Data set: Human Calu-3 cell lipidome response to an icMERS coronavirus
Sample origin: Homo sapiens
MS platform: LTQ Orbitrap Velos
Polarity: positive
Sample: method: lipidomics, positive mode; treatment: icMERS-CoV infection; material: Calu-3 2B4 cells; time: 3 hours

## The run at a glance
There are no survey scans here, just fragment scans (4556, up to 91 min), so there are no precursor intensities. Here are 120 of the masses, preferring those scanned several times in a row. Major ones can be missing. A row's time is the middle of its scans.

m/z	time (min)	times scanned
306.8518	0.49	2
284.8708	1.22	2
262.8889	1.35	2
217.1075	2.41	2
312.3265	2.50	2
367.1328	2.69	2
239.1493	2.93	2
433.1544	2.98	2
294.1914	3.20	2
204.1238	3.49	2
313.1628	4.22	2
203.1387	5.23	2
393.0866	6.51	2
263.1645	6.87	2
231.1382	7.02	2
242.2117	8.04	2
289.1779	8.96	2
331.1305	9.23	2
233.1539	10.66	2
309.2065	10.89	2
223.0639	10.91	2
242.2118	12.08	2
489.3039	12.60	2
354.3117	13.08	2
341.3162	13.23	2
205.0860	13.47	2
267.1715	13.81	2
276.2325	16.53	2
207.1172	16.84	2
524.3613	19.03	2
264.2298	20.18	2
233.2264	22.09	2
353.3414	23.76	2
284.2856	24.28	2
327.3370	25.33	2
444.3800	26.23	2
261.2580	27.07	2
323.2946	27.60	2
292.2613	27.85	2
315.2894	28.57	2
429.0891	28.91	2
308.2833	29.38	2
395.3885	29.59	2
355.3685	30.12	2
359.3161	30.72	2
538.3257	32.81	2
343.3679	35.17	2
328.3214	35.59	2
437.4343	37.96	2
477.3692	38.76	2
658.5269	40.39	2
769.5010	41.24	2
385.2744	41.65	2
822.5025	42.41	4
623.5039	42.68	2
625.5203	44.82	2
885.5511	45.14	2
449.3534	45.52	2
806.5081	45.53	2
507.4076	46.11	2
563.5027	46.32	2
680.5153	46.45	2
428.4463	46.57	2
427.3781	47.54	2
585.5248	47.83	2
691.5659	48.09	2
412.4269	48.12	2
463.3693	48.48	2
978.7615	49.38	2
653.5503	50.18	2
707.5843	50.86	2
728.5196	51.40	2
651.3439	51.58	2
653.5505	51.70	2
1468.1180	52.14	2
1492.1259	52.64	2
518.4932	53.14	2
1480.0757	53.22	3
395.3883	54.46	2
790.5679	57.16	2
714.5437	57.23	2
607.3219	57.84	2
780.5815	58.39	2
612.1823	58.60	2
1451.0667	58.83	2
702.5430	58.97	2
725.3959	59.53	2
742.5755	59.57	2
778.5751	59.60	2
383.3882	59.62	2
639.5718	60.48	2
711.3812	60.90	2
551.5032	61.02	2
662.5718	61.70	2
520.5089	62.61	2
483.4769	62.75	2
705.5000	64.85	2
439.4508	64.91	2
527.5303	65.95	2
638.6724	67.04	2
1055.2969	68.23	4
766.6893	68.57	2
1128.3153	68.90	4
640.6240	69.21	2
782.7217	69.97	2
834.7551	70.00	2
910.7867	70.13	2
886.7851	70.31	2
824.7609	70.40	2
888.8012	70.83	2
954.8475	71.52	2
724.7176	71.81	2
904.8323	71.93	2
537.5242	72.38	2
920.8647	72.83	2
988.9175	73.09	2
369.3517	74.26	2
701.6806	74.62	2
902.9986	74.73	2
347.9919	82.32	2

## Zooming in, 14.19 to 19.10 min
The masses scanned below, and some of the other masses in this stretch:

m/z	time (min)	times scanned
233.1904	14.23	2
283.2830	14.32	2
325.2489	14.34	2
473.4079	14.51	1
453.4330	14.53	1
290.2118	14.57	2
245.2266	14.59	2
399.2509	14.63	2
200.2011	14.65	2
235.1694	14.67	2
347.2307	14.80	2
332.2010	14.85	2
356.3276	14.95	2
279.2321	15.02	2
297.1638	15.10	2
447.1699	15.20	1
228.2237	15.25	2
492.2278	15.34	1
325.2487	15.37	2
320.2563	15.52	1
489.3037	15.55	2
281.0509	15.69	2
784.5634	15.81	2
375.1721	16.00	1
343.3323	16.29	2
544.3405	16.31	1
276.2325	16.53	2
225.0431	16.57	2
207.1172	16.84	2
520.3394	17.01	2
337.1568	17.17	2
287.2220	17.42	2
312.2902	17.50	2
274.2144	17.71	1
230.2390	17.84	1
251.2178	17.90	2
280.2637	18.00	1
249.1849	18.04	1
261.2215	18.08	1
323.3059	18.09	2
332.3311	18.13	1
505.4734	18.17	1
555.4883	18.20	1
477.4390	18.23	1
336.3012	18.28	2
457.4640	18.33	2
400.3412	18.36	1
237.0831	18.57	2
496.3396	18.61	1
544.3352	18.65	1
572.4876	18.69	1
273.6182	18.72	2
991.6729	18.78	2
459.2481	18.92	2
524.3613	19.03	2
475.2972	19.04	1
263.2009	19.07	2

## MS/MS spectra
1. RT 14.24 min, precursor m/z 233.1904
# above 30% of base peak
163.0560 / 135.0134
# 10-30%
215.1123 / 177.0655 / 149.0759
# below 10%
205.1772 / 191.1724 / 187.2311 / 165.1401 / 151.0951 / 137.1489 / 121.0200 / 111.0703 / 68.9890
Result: Composition C16H25O+; not identified further. A better scan would help confirm this. Some main peaks are unassigned, so the spectrum may be mixed.

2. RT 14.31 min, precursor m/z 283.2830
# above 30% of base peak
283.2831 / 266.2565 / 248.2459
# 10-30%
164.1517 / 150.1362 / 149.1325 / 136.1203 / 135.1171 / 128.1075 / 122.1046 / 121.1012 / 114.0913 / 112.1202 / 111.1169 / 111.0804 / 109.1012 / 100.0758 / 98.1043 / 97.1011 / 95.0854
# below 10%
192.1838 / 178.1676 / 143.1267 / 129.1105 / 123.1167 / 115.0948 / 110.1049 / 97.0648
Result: Ion formula probably C18H36NO+. The selected precursor is its M+1 isotope peak.

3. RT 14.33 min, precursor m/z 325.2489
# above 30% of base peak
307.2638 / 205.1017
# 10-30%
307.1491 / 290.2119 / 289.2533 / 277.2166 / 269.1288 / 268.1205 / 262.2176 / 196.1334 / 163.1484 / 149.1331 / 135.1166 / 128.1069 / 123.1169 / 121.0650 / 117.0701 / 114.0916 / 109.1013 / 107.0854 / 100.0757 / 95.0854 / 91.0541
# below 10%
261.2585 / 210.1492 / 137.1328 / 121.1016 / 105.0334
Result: Ion formula probably C18H33N2O3+. A better scan would help confirm this.
Fragment ions: 91.0541: C7H7+; 95.0854: C7H11+; 100.0757: C5H10NO+; 105.0334: C7H5O+; 107.0854: C8H11+; 109.1013: C8H13+; 114.0916: C6H12NO+; 117.0701: C9H9+; 121.0650: C8H9O+; 121.1016: C9H13+; 123.1169: C9H15+; 128.1069: C7H14NO+; 135.1166: C10H15+; 137.1328: C10H17+; 149.1331: C11H17+; 163.1484: C12H19+; 196.1334: C11H18NO2+; 210.1492: C12H20NO2+; 262.2176: C17H28NO+; 290.2119: C18H28NO2+

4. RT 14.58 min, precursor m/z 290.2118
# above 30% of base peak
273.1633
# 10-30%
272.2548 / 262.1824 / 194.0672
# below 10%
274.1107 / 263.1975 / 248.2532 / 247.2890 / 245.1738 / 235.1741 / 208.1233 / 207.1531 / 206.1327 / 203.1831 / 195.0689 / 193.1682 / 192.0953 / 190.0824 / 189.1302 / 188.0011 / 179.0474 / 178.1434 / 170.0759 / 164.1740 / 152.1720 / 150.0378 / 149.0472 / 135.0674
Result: Ion formula probably C18H28NO2+. A better scan would help confirm this. Some main peaks are unassigned, so the spectrum may be mixed.

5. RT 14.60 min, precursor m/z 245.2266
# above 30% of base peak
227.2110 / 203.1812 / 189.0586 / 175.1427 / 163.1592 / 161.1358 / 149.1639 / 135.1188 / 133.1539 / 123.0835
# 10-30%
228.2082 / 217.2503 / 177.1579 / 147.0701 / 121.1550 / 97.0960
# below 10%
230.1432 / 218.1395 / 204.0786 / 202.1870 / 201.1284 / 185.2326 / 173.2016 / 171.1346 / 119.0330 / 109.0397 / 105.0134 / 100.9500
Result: Composition C18H29+; not identified further. A better scan would help confirm this. Some main peaks are unassigned, so the spectrum may be mixed.

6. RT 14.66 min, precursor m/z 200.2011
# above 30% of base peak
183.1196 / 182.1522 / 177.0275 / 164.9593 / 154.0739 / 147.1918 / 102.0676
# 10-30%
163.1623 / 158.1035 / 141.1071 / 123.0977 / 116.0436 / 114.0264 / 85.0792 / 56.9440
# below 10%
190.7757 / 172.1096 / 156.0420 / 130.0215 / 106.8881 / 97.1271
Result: Ion formula probably C12H26NO+. Some main peaks are unassigned, so the spectrum may be mixed.

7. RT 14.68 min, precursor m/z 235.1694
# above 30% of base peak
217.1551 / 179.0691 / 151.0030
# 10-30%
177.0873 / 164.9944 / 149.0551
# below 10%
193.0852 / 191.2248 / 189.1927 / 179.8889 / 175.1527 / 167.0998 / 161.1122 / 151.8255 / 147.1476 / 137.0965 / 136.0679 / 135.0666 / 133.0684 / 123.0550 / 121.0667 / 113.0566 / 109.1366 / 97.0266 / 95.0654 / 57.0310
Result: Ion formula probably C15H23O2+. Some main peaks are unassigned, so the spectrum may be mixed.

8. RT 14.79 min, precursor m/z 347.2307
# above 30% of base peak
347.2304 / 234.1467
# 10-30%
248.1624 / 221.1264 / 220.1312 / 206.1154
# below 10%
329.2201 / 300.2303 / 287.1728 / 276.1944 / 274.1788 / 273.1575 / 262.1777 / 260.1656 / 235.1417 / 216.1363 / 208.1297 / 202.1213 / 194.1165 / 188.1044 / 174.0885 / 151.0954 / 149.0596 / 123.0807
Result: Ion formula probably C18H32N2NaO3+.
Fragment ions: 174.0885: C9H13NNaO+; 188.1044: C10H15NNaO+; 206.1154: C10H17NNaO2+; 220.1312: C11H19NNaO2+; 221.1264: C10H18N2NaO2+; 234.1467: C12H21NNaO2+; 235.1417: C11H20N2NaO2+; 248.1624: C13H23NNaO2+; 262.1777: C14H25NNaO2+; 273.1575: C14H22N2NaO2+; 329.2201: C18H30N2NaO2+; 347.2304: C18H32N2NaO3+ precursor

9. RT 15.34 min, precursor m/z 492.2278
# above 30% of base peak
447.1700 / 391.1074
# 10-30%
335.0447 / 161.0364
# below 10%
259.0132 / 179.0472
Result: Precursor loses C2H7N to 447.1700. Ranked ion formulas (unconfirmed): C22H40NO7P2+ 0.45.

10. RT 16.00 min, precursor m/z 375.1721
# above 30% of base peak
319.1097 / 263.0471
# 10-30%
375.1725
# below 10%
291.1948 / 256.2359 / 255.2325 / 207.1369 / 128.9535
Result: Precursor loses C4H8 to 319.1097. Ranked ion formulas (unconfirmed): C21H28O4P+ 0.69. Top candidate: [M+H]+ of C21H27O4P. Assuming C21H28O4P+: fragment formulas: 319.1097 C17H20O4P+, 263.0471 C13H12O4P+.

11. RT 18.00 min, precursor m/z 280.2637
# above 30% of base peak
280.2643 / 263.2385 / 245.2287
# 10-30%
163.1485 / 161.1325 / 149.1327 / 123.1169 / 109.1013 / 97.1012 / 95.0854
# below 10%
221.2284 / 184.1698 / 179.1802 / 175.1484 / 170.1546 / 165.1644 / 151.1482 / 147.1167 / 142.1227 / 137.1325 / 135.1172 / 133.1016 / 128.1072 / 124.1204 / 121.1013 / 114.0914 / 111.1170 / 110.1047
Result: Composition C18H34NO+; not identified further.
Fragment ions: 95.0854: C7H11+; 97.1012: C7H13+; 109.1013: C8H13+; 111.1170: C8H15+; 114.0914: C6H12NO+; 121.1013: C9H13+; 123.1169: C9H15+; 128.1072: C7H14NO+; 133.1016: C10H13+; 135.1172: C10H15+; 137.1325: C10H17+; 142.1227: C8H16NO+; 147.1167: C11H15+; 149.1327: C11H17+; 151.1482: C11H19+; 163.1485: C12H19+; 165.1644: C12H21+; 170.1546: C10H20NO+; 179.1802: C13H23+; 184.1698: C11H22NO+; 280.2643: C18H34NO+ precursor

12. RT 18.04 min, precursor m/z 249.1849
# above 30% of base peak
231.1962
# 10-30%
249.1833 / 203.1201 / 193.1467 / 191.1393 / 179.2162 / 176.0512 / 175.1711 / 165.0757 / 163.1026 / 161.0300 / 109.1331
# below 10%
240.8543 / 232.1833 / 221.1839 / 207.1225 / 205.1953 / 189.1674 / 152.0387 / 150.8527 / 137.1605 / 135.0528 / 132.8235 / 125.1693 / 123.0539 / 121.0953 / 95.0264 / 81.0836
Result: Composition C16H25O2+; not identified further. A better scan would help confirm this. Some main peaks are unassigned, so the spectrum may be mixed.

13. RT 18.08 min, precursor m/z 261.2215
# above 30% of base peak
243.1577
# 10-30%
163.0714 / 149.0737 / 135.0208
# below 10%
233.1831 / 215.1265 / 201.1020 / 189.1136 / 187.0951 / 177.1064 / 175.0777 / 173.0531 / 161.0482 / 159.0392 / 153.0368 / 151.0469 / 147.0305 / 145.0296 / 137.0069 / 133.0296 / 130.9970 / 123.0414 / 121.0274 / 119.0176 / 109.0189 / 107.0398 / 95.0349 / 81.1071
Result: Ion formula probably C18H29O+. A better scan would help confirm this. Some main peaks are unassigned, so the spectrum may be mixed.

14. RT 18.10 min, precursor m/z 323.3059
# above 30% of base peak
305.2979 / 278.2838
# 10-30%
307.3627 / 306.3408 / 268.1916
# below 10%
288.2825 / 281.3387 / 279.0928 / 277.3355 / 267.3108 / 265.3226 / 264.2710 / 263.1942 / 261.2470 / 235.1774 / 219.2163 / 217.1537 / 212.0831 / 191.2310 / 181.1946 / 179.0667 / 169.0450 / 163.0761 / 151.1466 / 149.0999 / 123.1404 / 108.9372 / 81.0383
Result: Ion formula probably C20H39N2O+.

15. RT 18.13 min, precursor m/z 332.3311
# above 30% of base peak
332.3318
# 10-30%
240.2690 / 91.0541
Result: Benzyl-dimethyl-tetradecylammonium, CCCCCCCCCCCCCC[N+](C)(C)Cc1ccccc1 or a close isomer (C23H42N, [M]+).
Fragment ions: 91.0541: C7H7+; 240.2690: C16H34N+; 332.3318: C23H42N+ precursor

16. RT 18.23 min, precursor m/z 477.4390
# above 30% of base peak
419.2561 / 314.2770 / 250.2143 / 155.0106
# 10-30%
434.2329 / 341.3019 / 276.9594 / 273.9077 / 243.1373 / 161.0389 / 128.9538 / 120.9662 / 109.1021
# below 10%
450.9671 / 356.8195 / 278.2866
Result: Ion formula probably C28H58N2NaO2+. This ion alone may not settle the call.

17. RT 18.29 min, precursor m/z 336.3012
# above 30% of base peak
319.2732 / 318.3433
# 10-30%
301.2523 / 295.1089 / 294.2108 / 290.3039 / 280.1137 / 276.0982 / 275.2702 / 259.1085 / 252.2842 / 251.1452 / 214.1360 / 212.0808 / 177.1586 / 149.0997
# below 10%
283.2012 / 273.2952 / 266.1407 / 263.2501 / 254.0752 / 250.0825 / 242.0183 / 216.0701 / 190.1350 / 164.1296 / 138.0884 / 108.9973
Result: Ion formula probably C20H38N3O+.

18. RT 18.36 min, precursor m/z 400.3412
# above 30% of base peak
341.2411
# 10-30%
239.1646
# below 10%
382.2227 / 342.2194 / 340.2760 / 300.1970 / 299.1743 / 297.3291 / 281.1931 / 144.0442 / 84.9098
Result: Ion formula probably C23H46NO4+. Some main peaks are unassigned, so the spectrum may be mixed.

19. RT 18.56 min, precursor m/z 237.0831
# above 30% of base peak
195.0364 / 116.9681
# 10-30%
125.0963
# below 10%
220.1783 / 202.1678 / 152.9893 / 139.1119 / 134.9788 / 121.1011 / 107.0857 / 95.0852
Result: Reads as inorganic or metal-containing ion.

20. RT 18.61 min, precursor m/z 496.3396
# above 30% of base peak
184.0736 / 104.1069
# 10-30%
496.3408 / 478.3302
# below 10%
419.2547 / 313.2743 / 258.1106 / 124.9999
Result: [M+H]+ of LPC 16:0, C24H50NO7P (rule-based lipid annotation). Branching and the place of the chain on the backbone are not determined.
Fragment ions: 104.1069: C5H14NO+; 184.0736: C5H15NO4P+; 478.3302: C24H49NO6P+; 496.3408: C24H51NO7P+ precursor

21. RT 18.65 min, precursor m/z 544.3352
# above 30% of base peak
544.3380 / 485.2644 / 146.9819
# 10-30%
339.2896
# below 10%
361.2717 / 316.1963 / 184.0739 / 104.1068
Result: C26H52NNaO7P+; most likely C26H52NO7P as [M+Na]+. No structure assigned. Class: Glycerophospholipids.
Fragment ions: 146.9819: C2H5NaO4P+; 339.2896: C21H39O3+; 485.2644: C23H43NaO7P+; 544.3380: C26H52NNaO7P+ precursor

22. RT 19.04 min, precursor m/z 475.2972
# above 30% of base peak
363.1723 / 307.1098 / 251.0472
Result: C28H44O4P+; most likely C28H43O4P as [M+H]+. No structure assigned. Class: Organic phosphoric acids and derivatives.
Possible structures for C28H43O4P [M+H]+ (probability): 0.35 bis(2,4-ditert-butylphenyl) hydrogen phosphate, CC(C)(C)c1ccc(OP(=O)(O)Oc2ccc(C(C)(C)C)cc2C(C)(C)C)c(C(C)(C)C)c1; 0.65 none of these
Fragment ions: 251.0472: C12H12O4P+; 307.1098: C16H20O4P+; 363.1723: C20H28O4P+

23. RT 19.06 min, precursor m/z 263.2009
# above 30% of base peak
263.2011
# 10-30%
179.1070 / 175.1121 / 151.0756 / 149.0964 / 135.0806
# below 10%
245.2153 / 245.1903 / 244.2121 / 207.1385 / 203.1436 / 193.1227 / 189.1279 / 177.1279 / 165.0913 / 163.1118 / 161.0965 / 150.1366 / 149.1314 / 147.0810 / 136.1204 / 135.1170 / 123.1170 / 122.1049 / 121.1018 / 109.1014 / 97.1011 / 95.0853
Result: Composition C17H27O2+; not identified further.
Fragment ions: 95.0853: C7H11+; 97.1011: C7H13+; 109.1014: C8H13+; 121.1018: C9H13+; 123.1170: C9H15+; 135.0806: C9H11O+; 135.1170: C10H15+; 147.0810: C10H11O+; 149.0964: C10H13O+; 151.0756: C9H11O2+; 161.0965: C11H13O+; 163.1118: C11H15O+; 165.0913: C10H13O2+; 175.1121: C12H15O+; 177.1279: C12H17O+; 179.1070: C11H15O2+; 189.1279: C13H17O+; 193.1227: C12H17O2+; 207.1385: C13H19O2+; 245.1903: C17H25O+; 263.2011: C17H27O2+ precursor

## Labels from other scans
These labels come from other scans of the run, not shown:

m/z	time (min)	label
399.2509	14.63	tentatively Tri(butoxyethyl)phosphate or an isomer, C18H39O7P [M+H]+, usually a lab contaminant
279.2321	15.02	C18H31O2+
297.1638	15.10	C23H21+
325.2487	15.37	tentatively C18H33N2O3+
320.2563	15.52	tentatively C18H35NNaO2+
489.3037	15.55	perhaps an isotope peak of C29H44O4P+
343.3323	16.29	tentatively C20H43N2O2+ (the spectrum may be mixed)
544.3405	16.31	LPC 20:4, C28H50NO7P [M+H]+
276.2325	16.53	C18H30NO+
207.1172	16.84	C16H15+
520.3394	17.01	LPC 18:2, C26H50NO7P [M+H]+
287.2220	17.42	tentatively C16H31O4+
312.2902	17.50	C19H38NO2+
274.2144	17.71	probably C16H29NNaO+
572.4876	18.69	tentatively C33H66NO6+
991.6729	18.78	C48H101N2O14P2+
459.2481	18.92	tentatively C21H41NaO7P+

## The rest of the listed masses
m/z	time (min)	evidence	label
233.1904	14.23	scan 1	probably C16H25O+ (the spectrum may be mixed)
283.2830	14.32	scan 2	perhaps an isotope peak of C18H36NO+
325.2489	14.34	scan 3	tentatively C18H33N2O3+
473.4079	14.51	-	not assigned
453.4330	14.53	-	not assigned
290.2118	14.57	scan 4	tentatively C18H28NO2+ (the spectrum may be mixed)
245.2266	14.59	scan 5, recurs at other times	probably C18H29+ (the spectrum may be mixed) (perhaps background, or a peak's tail)
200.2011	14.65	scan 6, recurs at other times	tentatively C12H26NO+ (the spectrum may be mixed) (perhaps background, or a peak's tail)
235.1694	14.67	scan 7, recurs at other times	tentatively C15H23O2+ (the spectrum may be mixed) (perhaps background, or a peak's tail)
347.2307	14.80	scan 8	tentatively C18H32N2NaO3+
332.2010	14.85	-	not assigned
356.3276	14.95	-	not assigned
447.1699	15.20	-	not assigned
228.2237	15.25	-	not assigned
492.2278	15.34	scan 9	not assigned
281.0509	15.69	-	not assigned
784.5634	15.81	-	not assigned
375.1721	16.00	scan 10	not assigned
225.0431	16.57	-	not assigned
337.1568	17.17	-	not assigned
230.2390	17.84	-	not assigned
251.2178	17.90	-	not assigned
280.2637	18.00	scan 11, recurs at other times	C18H34NO+ (perhaps background, or a peak's tail)
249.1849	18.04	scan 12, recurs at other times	probably C16H25O2+ (the spectrum may be mixed) (perhaps background, or a peak's tail)
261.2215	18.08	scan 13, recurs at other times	tentatively C18H29O+ (the spectrum may be mixed) (perhaps background, or a peak's tail)
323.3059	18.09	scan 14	tentatively C20H39N2O+
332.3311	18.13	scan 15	Benzyl-dimethyl-tetradecylammonium or an isomer, C23H42N [M]+, usually a lab contaminant
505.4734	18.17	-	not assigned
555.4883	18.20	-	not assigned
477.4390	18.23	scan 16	tentatively C28H58N2NaO2+
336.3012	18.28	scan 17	tentatively C20H38N3O+
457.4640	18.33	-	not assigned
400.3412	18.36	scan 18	tentatively C23H46NO4+ (the spectrum may be mixed)
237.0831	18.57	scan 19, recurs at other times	probably an inorganic or metal-containing ion (perhaps background, or a peak's tail)
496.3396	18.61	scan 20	LPC 16:0, C24H50NO7P [M+H]+
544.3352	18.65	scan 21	probably C26H52NO7P [M+Na]+
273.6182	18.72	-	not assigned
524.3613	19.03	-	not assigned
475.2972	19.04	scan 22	probably C28H43O4P [M+H]+
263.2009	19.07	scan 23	C17H27O2+